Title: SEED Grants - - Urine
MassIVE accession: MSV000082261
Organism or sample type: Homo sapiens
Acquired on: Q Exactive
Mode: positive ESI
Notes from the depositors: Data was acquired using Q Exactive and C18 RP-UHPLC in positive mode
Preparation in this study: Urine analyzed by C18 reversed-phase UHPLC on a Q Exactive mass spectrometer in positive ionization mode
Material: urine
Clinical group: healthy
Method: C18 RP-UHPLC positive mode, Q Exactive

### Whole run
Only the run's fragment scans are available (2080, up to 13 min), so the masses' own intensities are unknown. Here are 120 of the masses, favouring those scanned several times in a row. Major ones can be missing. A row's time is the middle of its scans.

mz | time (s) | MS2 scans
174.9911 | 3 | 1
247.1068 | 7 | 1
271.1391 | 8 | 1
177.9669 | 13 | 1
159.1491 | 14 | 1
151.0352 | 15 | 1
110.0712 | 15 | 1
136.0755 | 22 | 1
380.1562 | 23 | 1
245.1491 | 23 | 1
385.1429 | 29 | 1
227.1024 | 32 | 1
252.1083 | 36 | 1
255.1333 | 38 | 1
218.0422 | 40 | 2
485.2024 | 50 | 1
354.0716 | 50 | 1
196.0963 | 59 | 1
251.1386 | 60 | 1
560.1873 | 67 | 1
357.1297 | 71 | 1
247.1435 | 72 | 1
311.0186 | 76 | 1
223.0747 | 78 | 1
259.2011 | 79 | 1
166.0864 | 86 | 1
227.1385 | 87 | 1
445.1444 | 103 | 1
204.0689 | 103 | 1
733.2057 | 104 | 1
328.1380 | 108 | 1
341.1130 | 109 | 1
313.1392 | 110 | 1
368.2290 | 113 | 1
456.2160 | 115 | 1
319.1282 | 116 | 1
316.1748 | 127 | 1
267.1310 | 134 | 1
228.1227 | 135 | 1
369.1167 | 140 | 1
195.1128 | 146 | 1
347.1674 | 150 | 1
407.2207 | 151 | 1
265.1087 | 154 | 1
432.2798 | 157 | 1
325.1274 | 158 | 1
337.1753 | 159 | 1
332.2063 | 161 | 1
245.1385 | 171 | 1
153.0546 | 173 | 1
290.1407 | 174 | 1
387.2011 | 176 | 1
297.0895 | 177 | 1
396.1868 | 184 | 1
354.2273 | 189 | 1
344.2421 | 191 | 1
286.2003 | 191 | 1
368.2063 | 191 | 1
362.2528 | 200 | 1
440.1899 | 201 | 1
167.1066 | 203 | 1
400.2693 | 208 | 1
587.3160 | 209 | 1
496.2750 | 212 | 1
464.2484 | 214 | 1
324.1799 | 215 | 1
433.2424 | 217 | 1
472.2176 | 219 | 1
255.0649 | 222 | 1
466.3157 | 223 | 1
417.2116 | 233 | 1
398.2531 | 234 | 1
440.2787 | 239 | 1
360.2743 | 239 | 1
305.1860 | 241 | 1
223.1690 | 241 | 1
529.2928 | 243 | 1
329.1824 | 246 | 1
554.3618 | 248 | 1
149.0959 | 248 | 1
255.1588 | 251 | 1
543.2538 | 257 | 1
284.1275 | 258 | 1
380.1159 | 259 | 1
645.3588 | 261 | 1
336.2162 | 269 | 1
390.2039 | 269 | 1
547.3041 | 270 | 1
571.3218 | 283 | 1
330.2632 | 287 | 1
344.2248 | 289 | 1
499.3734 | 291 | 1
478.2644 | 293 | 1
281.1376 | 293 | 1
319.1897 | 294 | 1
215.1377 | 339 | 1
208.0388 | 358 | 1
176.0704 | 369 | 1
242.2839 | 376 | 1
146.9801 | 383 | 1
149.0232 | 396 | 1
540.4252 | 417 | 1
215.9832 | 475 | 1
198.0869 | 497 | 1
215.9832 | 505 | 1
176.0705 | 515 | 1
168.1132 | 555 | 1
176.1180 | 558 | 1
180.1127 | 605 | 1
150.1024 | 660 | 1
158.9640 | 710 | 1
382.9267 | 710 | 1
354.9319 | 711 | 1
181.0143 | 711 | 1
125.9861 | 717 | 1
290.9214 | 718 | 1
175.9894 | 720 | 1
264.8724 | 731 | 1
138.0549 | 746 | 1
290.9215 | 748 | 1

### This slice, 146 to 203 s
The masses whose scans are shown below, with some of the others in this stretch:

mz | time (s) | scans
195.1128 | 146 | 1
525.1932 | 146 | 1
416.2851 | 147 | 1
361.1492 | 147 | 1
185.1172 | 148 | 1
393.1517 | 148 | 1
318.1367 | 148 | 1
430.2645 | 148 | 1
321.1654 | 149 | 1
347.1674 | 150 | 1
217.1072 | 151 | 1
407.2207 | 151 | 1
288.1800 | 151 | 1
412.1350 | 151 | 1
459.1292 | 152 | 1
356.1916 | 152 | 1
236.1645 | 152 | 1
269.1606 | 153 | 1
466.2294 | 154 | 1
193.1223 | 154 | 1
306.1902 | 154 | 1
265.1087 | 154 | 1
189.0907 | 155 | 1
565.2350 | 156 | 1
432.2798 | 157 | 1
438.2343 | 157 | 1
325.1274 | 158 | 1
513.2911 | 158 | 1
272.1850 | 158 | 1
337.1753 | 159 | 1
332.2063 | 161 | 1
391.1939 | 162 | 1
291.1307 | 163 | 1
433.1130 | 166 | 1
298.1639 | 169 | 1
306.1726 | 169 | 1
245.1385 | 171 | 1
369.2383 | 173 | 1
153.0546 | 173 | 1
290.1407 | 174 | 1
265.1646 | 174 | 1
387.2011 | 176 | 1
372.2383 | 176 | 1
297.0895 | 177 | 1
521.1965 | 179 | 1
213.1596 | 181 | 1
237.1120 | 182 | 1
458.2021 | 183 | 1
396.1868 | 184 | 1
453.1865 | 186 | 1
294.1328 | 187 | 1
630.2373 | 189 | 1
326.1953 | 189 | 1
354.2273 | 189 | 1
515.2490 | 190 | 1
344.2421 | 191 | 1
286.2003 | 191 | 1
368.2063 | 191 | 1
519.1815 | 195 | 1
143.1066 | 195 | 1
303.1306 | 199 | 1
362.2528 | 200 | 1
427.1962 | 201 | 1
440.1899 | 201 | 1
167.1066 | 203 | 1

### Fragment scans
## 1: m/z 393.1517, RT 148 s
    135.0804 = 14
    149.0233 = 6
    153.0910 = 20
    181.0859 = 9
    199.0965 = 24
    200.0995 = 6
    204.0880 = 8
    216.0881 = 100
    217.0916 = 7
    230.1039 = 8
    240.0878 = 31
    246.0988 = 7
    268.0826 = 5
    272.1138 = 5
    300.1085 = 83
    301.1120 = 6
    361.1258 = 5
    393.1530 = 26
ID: [M+H]+ of C16H20N6O6; best candidate, uncertain: COC(=O)NC(C(=O)OC)C(O)Cc1c(C)nc2n(C)c3nc[nH]c3c(=O)n12. This scan alone may not settle the call. Estimated probability 0.61.
Assigned peaks:
  135.0804: C9H11O+
  149.0233: C8H5O3+
  153.0910: C9H13O2+
  181.0859: C10H13O3+
  199.0965: C10H15O4+ (loss of C6H6N6O2)
  204.0880: C9H10N5O+ (loss of C7H11NO5)
  216.0881: C10H10N5O+ (loss of C6H11NO5)
  230.1039: C11H12N5O+ (loss of C5H9NO5)
  240.0878: C12H10N5O+ (loss of C4H11NO5)
  246.0988: C11H12N5O2+ (loss of C5H9NO4)
  300.1085: C14H14N5O3+ (loss of C2H7NO3)
  361.1258: C15H17N6O5+ (loss of CH4O)
  393.1530: precursor
Candidates for C16H20N6O6 [M+H]+, with the chance of each:
  0.61 COC(=O)NC(C(=O)OC)C(O)Cc1c(C)nc2n(C)c3nc[nH]c3c(=O)n12
  0.39 none of these

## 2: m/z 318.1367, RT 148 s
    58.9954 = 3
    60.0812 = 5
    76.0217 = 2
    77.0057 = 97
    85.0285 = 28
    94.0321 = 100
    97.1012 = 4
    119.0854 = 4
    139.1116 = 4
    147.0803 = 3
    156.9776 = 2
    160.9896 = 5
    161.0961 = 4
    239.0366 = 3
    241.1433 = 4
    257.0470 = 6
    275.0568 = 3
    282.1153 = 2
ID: Candidate ion formulas, none certain: C14H24NO5S+, score 0.70. If right, neutral C14H23NO5S, [M+H]+. Under C14H24NO5S+: fragments: 161.0961 C11H13O+, 160.9896 C5H5O4S+, 139.1116 C9H15O+, 94.0321 C2H8NOS+, 85.0285 C4H5O2+, 77.0057 C2H5OS+, 60.0812 C3H10N+.

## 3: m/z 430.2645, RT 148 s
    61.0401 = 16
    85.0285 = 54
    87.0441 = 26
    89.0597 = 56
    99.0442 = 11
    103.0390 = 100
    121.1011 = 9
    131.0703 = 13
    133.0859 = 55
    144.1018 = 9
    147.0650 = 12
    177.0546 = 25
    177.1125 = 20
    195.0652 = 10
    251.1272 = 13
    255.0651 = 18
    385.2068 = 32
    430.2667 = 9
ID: Likely formula C18H36O10 ([M+NH4]+, ion C18H40NO10+). Estimated probability 0.87.
Assigned peaks:
  85.0285: C4H5O2+
  87.0441: C4H7O2+
  89.0597: C4H9O2+
  99.0442: C5H7O2+
  103.0390: C4H7O3+
  121.1011: C9H13+
  131.0703: C6H11O3+
  133.0859: C6H13O3+
  147.0650: C6H11O4+
  177.0546: C10H9O3+
  177.1125: C8H17O4+
  195.0652: C10H11O4+
  385.2068: C16H33O10+ (loss of C2H7N)
  430.2667: precursor
Candidates for C18H36O10 [M+NH4]+, with the chance of each:
  0.35 CCOC(=O)COCCOCCOCCOCCOCCOCCOCCO
  0.13 COC(=O)CCOCCOCCOCCOCCOCCOCCOCCO
  0.52 none of these

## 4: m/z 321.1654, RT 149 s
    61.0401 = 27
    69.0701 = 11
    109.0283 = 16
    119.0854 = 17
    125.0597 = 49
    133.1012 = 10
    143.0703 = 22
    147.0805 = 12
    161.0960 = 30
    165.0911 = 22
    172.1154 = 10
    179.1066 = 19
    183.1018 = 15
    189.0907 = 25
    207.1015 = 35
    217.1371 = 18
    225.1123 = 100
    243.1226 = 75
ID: Tentative composition C13H25N2O7+. The call may need more than this one scan. Estimated probability 0.76.
Assigned peaks:
  69.0701: C5H9+
  109.0283: C6H5O2+
  119.0854: C9H11+
  125.0597: C7H9O2+ (loss of C6H16N2O5)
  133.1012: C10H13+
  143.0703: C7H11O3+ (loss of C6H14N2O4)
  147.0805: C10H11O+
  161.0960: C11H13O+
  165.0911: C10H13O2+
  179.1066: C11H15O2+
  183.1018: C10H15O3+ (loss of C3H10N2O4)
  189.0907: C12H13O2+
  207.1015: C12H15O3+
  225.1123: C12H17O4+
  243.1226: C12H19O5+ (loss of CH6N2O2)

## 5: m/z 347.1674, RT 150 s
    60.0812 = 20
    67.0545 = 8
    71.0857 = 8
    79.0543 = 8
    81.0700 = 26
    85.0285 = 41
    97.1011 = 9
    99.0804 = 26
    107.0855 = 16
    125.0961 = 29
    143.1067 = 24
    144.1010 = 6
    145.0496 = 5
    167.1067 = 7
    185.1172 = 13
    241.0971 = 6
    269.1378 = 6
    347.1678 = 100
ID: Likely formula C14H28O8 ([M+Na]+, ion C14H28NaO8+). This ion alone may not settle the call. Estimated probability 0.84.
Assigned peaks:
  67.0545: C5H7+
  71.0857: C5H11+
  79.0543: C6H7+
  81.0700: C6H9+
  85.0285: C4H5O2+
  97.1011: C7H13+
  99.0804: C6H11O+
  107.0855: C8H11+
  125.0961: C8H13O+
  143.1067: C8H15O2+
  145.0496: C6H9O4+
  167.1067: C10H15O2+
  185.1172: C10H17O3+
  269.1378: C14H21O5+
  347.1678: precursor

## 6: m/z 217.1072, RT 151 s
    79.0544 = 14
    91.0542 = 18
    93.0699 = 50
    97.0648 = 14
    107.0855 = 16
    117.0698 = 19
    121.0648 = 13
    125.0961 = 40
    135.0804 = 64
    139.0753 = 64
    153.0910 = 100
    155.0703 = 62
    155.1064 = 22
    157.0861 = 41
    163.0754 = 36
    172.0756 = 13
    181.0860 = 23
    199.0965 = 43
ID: Losses from the precursor: H2O to 199.0965, 3 H2O to 163.0754, C2H4O2 to 157.0861, CH2O2 + H2O to 153.0910. Low-mass fragments fit 157.0861 C8H13O3+, 155.1064 C9H15O2+, 155.0703 C8H11O3+, 125.0961 C8H13O+, 107.0855 C8H11+, 97.0648 C6H9O+, 93.0699 C7H9+, 79.0544 C6H7+.

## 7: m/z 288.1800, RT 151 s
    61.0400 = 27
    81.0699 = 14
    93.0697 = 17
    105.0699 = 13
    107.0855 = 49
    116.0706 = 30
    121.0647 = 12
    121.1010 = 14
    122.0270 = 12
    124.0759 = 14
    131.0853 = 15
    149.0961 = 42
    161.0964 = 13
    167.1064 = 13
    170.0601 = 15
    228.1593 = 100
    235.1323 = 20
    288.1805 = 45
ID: Tentative composition C14H26NO5+. Estimated probability 0.63.
Assigned peaks:
  81.0699: C6H9+
  93.0697: C7H9+ (loss of C7H17NO5)
  105.0699: C8H9+
  107.0855: C8H11+ (loss of C6H15NO5)
  116.0706: C5H10NO2+ (loss of C9H16O3)
  121.0647: C8H9O+
  121.1010: C9H13+ (loss of C5H13NO5)
  124.0759: C7H10NO+ (loss of C7H16O4)
  131.0853: C10H11+
  149.0961: C10H13O+
  161.0964: C11H13O+
  167.1064: C10H15O2+ (loss of C4H11NO3)
  228.1593: C12H22NO3+ (loss of C2H4O2)
  235.1323: C14H19O3+ (loss of 2 H2O + NH3)
  288.1805: precursor

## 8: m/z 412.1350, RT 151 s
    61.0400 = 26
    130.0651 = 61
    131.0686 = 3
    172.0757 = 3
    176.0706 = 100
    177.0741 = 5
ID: Candidate ion formulas, none certain: C17H22N3O9+, score 0.68. If right, neutral C17H21N3O9, [M+H]+. Under C17H22N3O9+: assigned ions: 176.0706 C10H10NO2+, 130.0651 C9H8N+.

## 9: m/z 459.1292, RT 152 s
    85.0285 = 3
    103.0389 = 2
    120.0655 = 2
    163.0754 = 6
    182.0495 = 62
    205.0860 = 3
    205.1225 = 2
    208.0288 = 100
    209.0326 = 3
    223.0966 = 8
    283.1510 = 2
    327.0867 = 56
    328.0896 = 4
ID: Likely CSc1nc(NC(=O)NC(C(=O)O)C(C)O)c2ncn(C3OC(CO)C(O)C3O)c2n1 (C16H22N6O8S, [M+H]+). Estimated probability 0.74. Likely class: Purine nucleosides.
Assigned peaks:
  182.0495: C6H8N5S+
  208.0288: C7H6N5OS+
  327.0867: C11H15N6O4S+ from *n1cnc2c(NC(=O)NC(C(=O)O)C(C)O)nc(SC)nc21
Candidates for C16H22N6O8S [M+H]+, with the chance of each:
  0.74 CSc1nc(NC(=O)NC(C(=O)O)C(C)O)c2ncn(C3OC(CO)C(O)C3O)c2n1
  0.26 none of these

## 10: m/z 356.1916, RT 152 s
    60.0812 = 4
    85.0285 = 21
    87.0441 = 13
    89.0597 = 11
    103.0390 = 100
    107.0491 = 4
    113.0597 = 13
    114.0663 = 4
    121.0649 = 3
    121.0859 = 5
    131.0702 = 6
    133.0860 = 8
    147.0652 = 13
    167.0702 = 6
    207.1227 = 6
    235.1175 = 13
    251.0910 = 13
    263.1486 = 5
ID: Reads as magnesium adduct ion (MgC16H30NO6+). Estimated probability 0.56.

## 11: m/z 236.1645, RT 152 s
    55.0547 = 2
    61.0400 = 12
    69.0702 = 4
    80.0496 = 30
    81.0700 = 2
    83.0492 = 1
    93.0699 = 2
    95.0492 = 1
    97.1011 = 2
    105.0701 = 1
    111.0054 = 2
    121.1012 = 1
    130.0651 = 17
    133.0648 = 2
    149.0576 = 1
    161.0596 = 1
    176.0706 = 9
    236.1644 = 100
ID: [M]+ of C14H22NO2; best candidate, uncertain: 9-pyridin-1-ium-1-ylnonanoic acid, O=C(O)CCCCCCCC[n+]1ccccc1.

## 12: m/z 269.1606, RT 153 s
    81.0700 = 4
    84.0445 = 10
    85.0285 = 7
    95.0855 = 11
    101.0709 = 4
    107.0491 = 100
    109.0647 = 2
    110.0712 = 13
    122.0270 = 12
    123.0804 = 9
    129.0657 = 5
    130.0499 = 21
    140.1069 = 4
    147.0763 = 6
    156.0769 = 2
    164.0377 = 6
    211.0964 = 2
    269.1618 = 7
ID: Likely formula C12H20N4O3 ([M+H]+, ion C12H21N4O3+). Estimated probability 0.90. Likely class: Carboxylic acids and derivatives.
Assigned peaks:
  84.0445: C4H6NO+ (loss of C8H15N3O2)
  85.0285: C4H5O2+ (loss of C8H16N4O)
  95.0855: C7H11+ (loss of C5H10N4O3)
  101.0709: C4H9N2O+ (loss of C8H12N2O2)
  107.0491: C7H7O+ (loss of C5H14N4O2)
  110.0712: C5H8N3+ (loss of C7H13NO3)
  123.0804: C8H11O+ (loss of C4H10N4O2)
  129.0657: C5H9N2O2+ (loss of C7H12N2O)
  130.0499: C5H8NO3+ (loss of C7H13N3)
  147.0763: C5H11N2O3+ (loss of C7H10N2)
  269.1618: precursor

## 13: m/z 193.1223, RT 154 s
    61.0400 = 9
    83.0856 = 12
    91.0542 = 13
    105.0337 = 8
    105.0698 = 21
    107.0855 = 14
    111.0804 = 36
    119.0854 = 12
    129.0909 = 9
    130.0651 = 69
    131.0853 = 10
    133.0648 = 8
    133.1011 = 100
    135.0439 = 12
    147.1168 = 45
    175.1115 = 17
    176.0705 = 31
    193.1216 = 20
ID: [M+H-H2O]+ of C12H18O3; probably Jasmonic acid, CCC=CCC1C(=O)CCC1CC(=O)O or a near isomer. Estimated probability 0.73.
Assigned peaks:
  83.0856: C6H11+ (loss of C6H6O2)
  91.0542: C7H7+ (loss of C5H10O2)
  105.0337: C7H5O+ (loss of C5H12O)
  105.0698: C8H9+ (loss of C4H8O2)
  107.0855: C8H11+ (loss of C4H6O2)
  111.0804: C7H11O+ (loss of C5H6O)
  119.0854: C9H11+ (loss of C3H6O2)
  129.0909: C7H13O2+ (loss of C5H4)
  131.0853: C10H11+ (loss of C2H6O2)
  133.0648: C9H9O+ (loss of C3H8O)
  133.1011: C10H13+ (loss of C2H4O2)
  135.0439: C8H7O2+ (loss of C4H10)
  147.1168: C11H15+ (loss of CH2O2)
  175.1115: C12H15O+ (loss of H2O)
  193.1216: precursor
Candidates for C12H18O3 [M+H-H2O]+, with the chance of each:
  0.41 Jasmonic acid, CCC=CCC1C(=O)CCC1CC(=O)O
  0.59 none of these

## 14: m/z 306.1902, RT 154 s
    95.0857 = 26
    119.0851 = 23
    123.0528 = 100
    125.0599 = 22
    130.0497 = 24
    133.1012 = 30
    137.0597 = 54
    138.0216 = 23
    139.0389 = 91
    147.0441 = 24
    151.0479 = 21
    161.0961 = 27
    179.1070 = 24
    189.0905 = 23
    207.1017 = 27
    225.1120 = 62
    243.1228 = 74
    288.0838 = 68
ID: Tentative composition C14H28NO6+. This ion alone may not settle the call. Estimated probability 0.73.
Assigned peaks:
  95.0857: C7H11+
  119.0851: C9H11+
  130.0497: C5H8NO3+ (loss of C9H20O3)
  133.1012: C10H13+
  137.0597: C8H9O2+
  139.0389: C7H7O3+
  147.0441: C9H7O2+
  161.0961: C11H13O+
  179.1070: C11H15O2+
  189.0905: C12H13O2+
  207.1017: C12H15O3+
  225.1120: C12H17O4+
  243.1228: C12H19O5+

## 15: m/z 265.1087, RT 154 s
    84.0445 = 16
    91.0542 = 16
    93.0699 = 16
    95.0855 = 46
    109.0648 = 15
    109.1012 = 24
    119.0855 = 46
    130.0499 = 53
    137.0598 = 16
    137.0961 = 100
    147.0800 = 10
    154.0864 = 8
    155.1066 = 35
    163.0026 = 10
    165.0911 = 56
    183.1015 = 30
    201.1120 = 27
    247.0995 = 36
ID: Losses from the precursor: H2O to 247.0995. Low-mass fragments fit 155.1066 C9H15O2+, 137.0961 C9H13O+, 137.0598 C8H9O2+, 119.0855 C9H11+, 109.1012 C8H13+, 109.0648 C7H9O+, 95.0855 C7H11+, 93.0699 C7H9+, 91.0542 C7H7+, 84.0445 C4H6NO+.

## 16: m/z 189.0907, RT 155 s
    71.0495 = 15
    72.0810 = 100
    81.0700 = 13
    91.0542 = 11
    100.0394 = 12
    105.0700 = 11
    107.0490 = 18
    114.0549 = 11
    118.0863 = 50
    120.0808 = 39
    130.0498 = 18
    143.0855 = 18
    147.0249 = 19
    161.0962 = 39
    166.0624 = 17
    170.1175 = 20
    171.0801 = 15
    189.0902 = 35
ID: Losses from the precursor: H2O to 171.0801, CO to 161.0962, CH2O2 to 143.0855. Low-mass fragments fit 143.0855 C11H11+, 120.0808 C8H10N+, 107.0490 C7H7O+, 105.0700 C8H9+, 91.0542 C7H7+, 81.0700 C6H9+, 72.0810 C4H10N+, 71.0495 C4H7O+.

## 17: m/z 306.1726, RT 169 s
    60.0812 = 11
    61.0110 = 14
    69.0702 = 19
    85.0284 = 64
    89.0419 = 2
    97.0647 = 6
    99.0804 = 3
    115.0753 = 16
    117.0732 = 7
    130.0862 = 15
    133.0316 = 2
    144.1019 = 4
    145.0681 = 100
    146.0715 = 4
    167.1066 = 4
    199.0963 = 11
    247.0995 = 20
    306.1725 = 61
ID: Likely formula C14H27NO4S ([M+H]+, ion C14H28NO4S+). Estimated probability 0.79.
Assigned peaks:
  60.0812: C3H10N+
  61.0110: C2H5S+
  69.0702: C5H9+
  85.0284: C4H5O2+
  97.0647: C6H9O+
  115.0753: C6H11O2+ (loss of C8H17NO2S)
  117.0732: C6H13S+ (loss of C8H15NO4)
  130.0862: C6H12NO2+ (loss of C8H16O2S)
  144.1019: C7H14NO2+ (loss of C7H14O2S)
  145.0681: C7H13OS+ (loss of C7H15NO3)
  167.1066: C10H15O2+
  199.0963: C10H15O4+
  247.0995: C11H19O4S+ (loss of C3H9N)
  306.1725: precursor
Candidates for C14H27NO4S [M+H]+, with the chance of each:
  0.21 CSCCCCCC(=O)OC(CC(=O)[O-])C[N+](C)(C)C (in silico)
  0.79 none of these

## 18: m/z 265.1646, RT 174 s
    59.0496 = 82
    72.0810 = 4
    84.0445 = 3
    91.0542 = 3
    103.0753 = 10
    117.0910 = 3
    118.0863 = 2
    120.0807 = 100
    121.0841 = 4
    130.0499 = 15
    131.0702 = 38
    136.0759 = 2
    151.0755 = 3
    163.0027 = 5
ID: Low-mass fragments fit 131.0702 C6H11O3+, 120.0807 C8H10N+, 103.0753 C5H11O2+, 59.0496 C3H7O+.

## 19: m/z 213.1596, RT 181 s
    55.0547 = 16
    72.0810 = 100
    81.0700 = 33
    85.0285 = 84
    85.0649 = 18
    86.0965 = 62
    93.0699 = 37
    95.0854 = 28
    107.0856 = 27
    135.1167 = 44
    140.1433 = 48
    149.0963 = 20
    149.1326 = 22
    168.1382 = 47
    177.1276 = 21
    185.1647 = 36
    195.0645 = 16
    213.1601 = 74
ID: Tentative composition C11H21N2O2+. Estimated probability 0.83.
Assigned peaks:
  55.0547: C4H7+ (loss of C7H14N2O2)
  72.0810: C4H10N+ (loss of C7H11NO2)
  81.0700: C6H9+ (loss of C5H12N2O2)
  85.0285: C4H5O2+ (loss of C7H16N2)
  85.0649: C5H9O+ (loss of C6H12N2O)
  86.0965: C5H12N+ (loss of C6H9NO2)
  93.0699: C7H9+ (loss of C4H12N2O2)
  95.0854: C7H11+ (loss of C4H10N2O2)
  107.0856: C8H11+ (loss of C3H10N2O2)
  135.1167: C10H15+ (loss of CH6N2O2)
  140.1433: C9H18N+ (loss of C2H3NO2)
  149.0963: C10H13O+
  168.1382: C10H18NO+ (loss of CH3NO)
  185.1647: C10H21N2O+ (loss of CO)
  213.1601: precursor

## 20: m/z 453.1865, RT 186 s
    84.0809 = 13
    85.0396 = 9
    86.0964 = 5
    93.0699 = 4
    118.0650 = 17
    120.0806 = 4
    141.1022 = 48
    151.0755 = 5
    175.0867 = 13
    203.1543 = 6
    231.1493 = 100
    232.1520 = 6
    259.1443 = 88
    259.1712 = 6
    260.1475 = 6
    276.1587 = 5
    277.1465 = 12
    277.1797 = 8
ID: Candidate ion formulas, none certain: C21H29N2O9+, score 0.57. If right, neutral C21H28N2O9, [M+H]+. Under C21H29N2O9+: assigned ions: 277.1797 C17H25O3+, 276.1587 C16H22NO3+, 259.1443 C15H19N2O2+, 231.1493 C14H19N2O+, 203.1543 C13H19N2+, 175.0867 C10H11N2O+, 151.0755 C9H11O2+, 141.1022 C7H13N2O+, 118.0650 C8H8N+, 86.0964 C5H12N+, 85.0396 C3H5N2O+, 84.0809 C5H10N+.

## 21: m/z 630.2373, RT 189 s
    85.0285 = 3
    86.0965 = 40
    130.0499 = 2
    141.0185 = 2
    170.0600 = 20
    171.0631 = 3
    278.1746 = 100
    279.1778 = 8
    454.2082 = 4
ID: Likely formula C28H39NO15 ([M+H]+, ion C28H40NO15+). Estimated probability 0.80.
Assigned peaks:
  86.0965: C5H12N+
  170.0600: C11H8NO+
  278.1746: C16H24NO3+

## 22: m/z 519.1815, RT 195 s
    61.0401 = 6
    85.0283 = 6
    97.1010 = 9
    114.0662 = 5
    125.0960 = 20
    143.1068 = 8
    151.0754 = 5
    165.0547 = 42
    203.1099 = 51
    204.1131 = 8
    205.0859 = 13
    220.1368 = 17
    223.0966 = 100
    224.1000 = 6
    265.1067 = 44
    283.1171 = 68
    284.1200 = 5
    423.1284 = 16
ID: Low-mass fragments fit 143.1068 C8H15O2+, 125.0960 C8H13O+, 97.1010 C7H13+, 85.0283 C4H5O2+.

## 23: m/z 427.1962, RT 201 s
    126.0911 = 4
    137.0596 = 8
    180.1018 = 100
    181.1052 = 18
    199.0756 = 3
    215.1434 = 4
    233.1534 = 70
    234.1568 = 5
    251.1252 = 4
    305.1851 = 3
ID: The ion is C21H31O9+. This ion alone may not settle the call. Some main peaks are unassigned, so the spectrum may be mixed.

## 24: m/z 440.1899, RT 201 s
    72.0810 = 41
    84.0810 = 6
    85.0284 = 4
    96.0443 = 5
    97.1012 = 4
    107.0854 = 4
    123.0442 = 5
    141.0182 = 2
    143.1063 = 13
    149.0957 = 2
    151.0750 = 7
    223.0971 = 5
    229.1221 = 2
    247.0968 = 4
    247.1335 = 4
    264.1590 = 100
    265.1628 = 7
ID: Likely formula C21H29NO9 ([M+H]+, ion C21H30NO9+). Estimated probability 0.80. Likely class: Organooxygen compounds.
Assigned peaks:
  72.0810: C4H10N+
  84.0810: C5H10N+
  85.0284: C4H5O2+
  96.0443: C5H6NO+
  97.1012: C7H13+
  123.0442: C7H7O2+
  143.1063: C8H15O2+
  151.0750: C9H11O2+
  223.0971: C12H15O4+
  247.1335: C15H19O3+ (loss of C6H11NO6)
  264.1590: C15H22NO3+ (loss of C6H8O6)

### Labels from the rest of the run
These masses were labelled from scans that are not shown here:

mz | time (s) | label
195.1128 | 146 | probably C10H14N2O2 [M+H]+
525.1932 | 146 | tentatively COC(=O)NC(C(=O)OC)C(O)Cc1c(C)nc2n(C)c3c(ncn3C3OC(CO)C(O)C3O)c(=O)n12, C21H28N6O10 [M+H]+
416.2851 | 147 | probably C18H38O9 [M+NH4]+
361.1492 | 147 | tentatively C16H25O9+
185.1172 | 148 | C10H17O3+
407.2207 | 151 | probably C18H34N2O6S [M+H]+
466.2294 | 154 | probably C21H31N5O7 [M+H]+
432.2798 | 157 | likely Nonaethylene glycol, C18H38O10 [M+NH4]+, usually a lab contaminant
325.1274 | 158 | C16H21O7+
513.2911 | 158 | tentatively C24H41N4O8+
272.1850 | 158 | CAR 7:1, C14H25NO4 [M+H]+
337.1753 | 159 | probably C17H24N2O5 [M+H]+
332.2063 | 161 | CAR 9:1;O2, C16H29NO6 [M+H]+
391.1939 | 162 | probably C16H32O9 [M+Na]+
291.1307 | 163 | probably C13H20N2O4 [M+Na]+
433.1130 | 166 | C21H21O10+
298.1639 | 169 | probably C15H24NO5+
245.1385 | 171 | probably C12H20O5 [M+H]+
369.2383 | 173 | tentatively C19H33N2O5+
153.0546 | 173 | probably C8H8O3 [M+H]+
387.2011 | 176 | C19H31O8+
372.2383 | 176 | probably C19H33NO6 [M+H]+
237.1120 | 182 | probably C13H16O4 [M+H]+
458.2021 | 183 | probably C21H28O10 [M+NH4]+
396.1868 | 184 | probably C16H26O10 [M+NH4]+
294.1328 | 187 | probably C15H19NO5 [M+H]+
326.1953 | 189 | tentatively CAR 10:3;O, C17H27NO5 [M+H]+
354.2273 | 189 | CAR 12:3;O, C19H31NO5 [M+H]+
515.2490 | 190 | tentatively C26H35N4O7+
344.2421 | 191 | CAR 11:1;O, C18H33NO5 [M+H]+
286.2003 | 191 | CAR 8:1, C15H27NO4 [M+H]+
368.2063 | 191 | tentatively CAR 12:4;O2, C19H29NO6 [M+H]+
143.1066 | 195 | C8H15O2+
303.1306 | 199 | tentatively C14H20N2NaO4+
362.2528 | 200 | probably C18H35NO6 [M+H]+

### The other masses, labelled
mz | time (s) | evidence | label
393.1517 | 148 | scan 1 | tentatively COC(=O)NC(C(=O)OC)C(O)Cc1c(C)nc2n(C)c3nc[nH]c3c(=O)n12, C16H20N6O6 [M+H]+
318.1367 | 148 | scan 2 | not assigned
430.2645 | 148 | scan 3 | probably C18H36O10 [M+NH4]+
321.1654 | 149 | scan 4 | tentatively C13H25N2O7+
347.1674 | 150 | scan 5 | probably C14H28O8 [M+Na]+
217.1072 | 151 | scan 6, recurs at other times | not assigned (perhaps background, or a peak's tail)
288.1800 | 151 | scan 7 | tentatively C14H26NO5+
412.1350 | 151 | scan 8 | not assigned
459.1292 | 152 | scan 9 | likely CSc1nc(NC(=O)NC(C(=O)O)C(C)O)c2ncn(C3OC(CO)C(O)C3O)c2n1, C16H22N6O8S [M+H]+
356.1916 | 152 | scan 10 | probably a magnesium adduct ion
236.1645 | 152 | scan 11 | tentatively 9-pyridin-1-ium-1-ylnonanoic acid, C14H22NO2 [M]+
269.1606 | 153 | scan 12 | probably C12H20N4O3 [M+H]+
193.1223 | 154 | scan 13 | likely Jasmonic acid or an isomer, C12H18O3 [M+H-H2O]+
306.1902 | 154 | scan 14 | tentatively C14H28NO6+
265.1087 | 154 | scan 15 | not assigned
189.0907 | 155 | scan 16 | not assigned
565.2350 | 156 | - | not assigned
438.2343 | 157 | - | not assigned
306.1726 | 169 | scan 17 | probably C14H27NO4S [M+H]+
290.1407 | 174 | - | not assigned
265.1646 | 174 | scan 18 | not assigned
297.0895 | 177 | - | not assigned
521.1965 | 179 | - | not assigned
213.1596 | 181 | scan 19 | tentatively C11H21N2O2+
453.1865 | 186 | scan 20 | not assigned
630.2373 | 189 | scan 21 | probably C28H39NO15 [M+H]+
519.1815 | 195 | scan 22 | not assigned
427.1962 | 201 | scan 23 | probably C21H31O9+ (the spectrum may be mixed)
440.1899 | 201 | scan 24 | probably C21H29NO9 [M+H]+
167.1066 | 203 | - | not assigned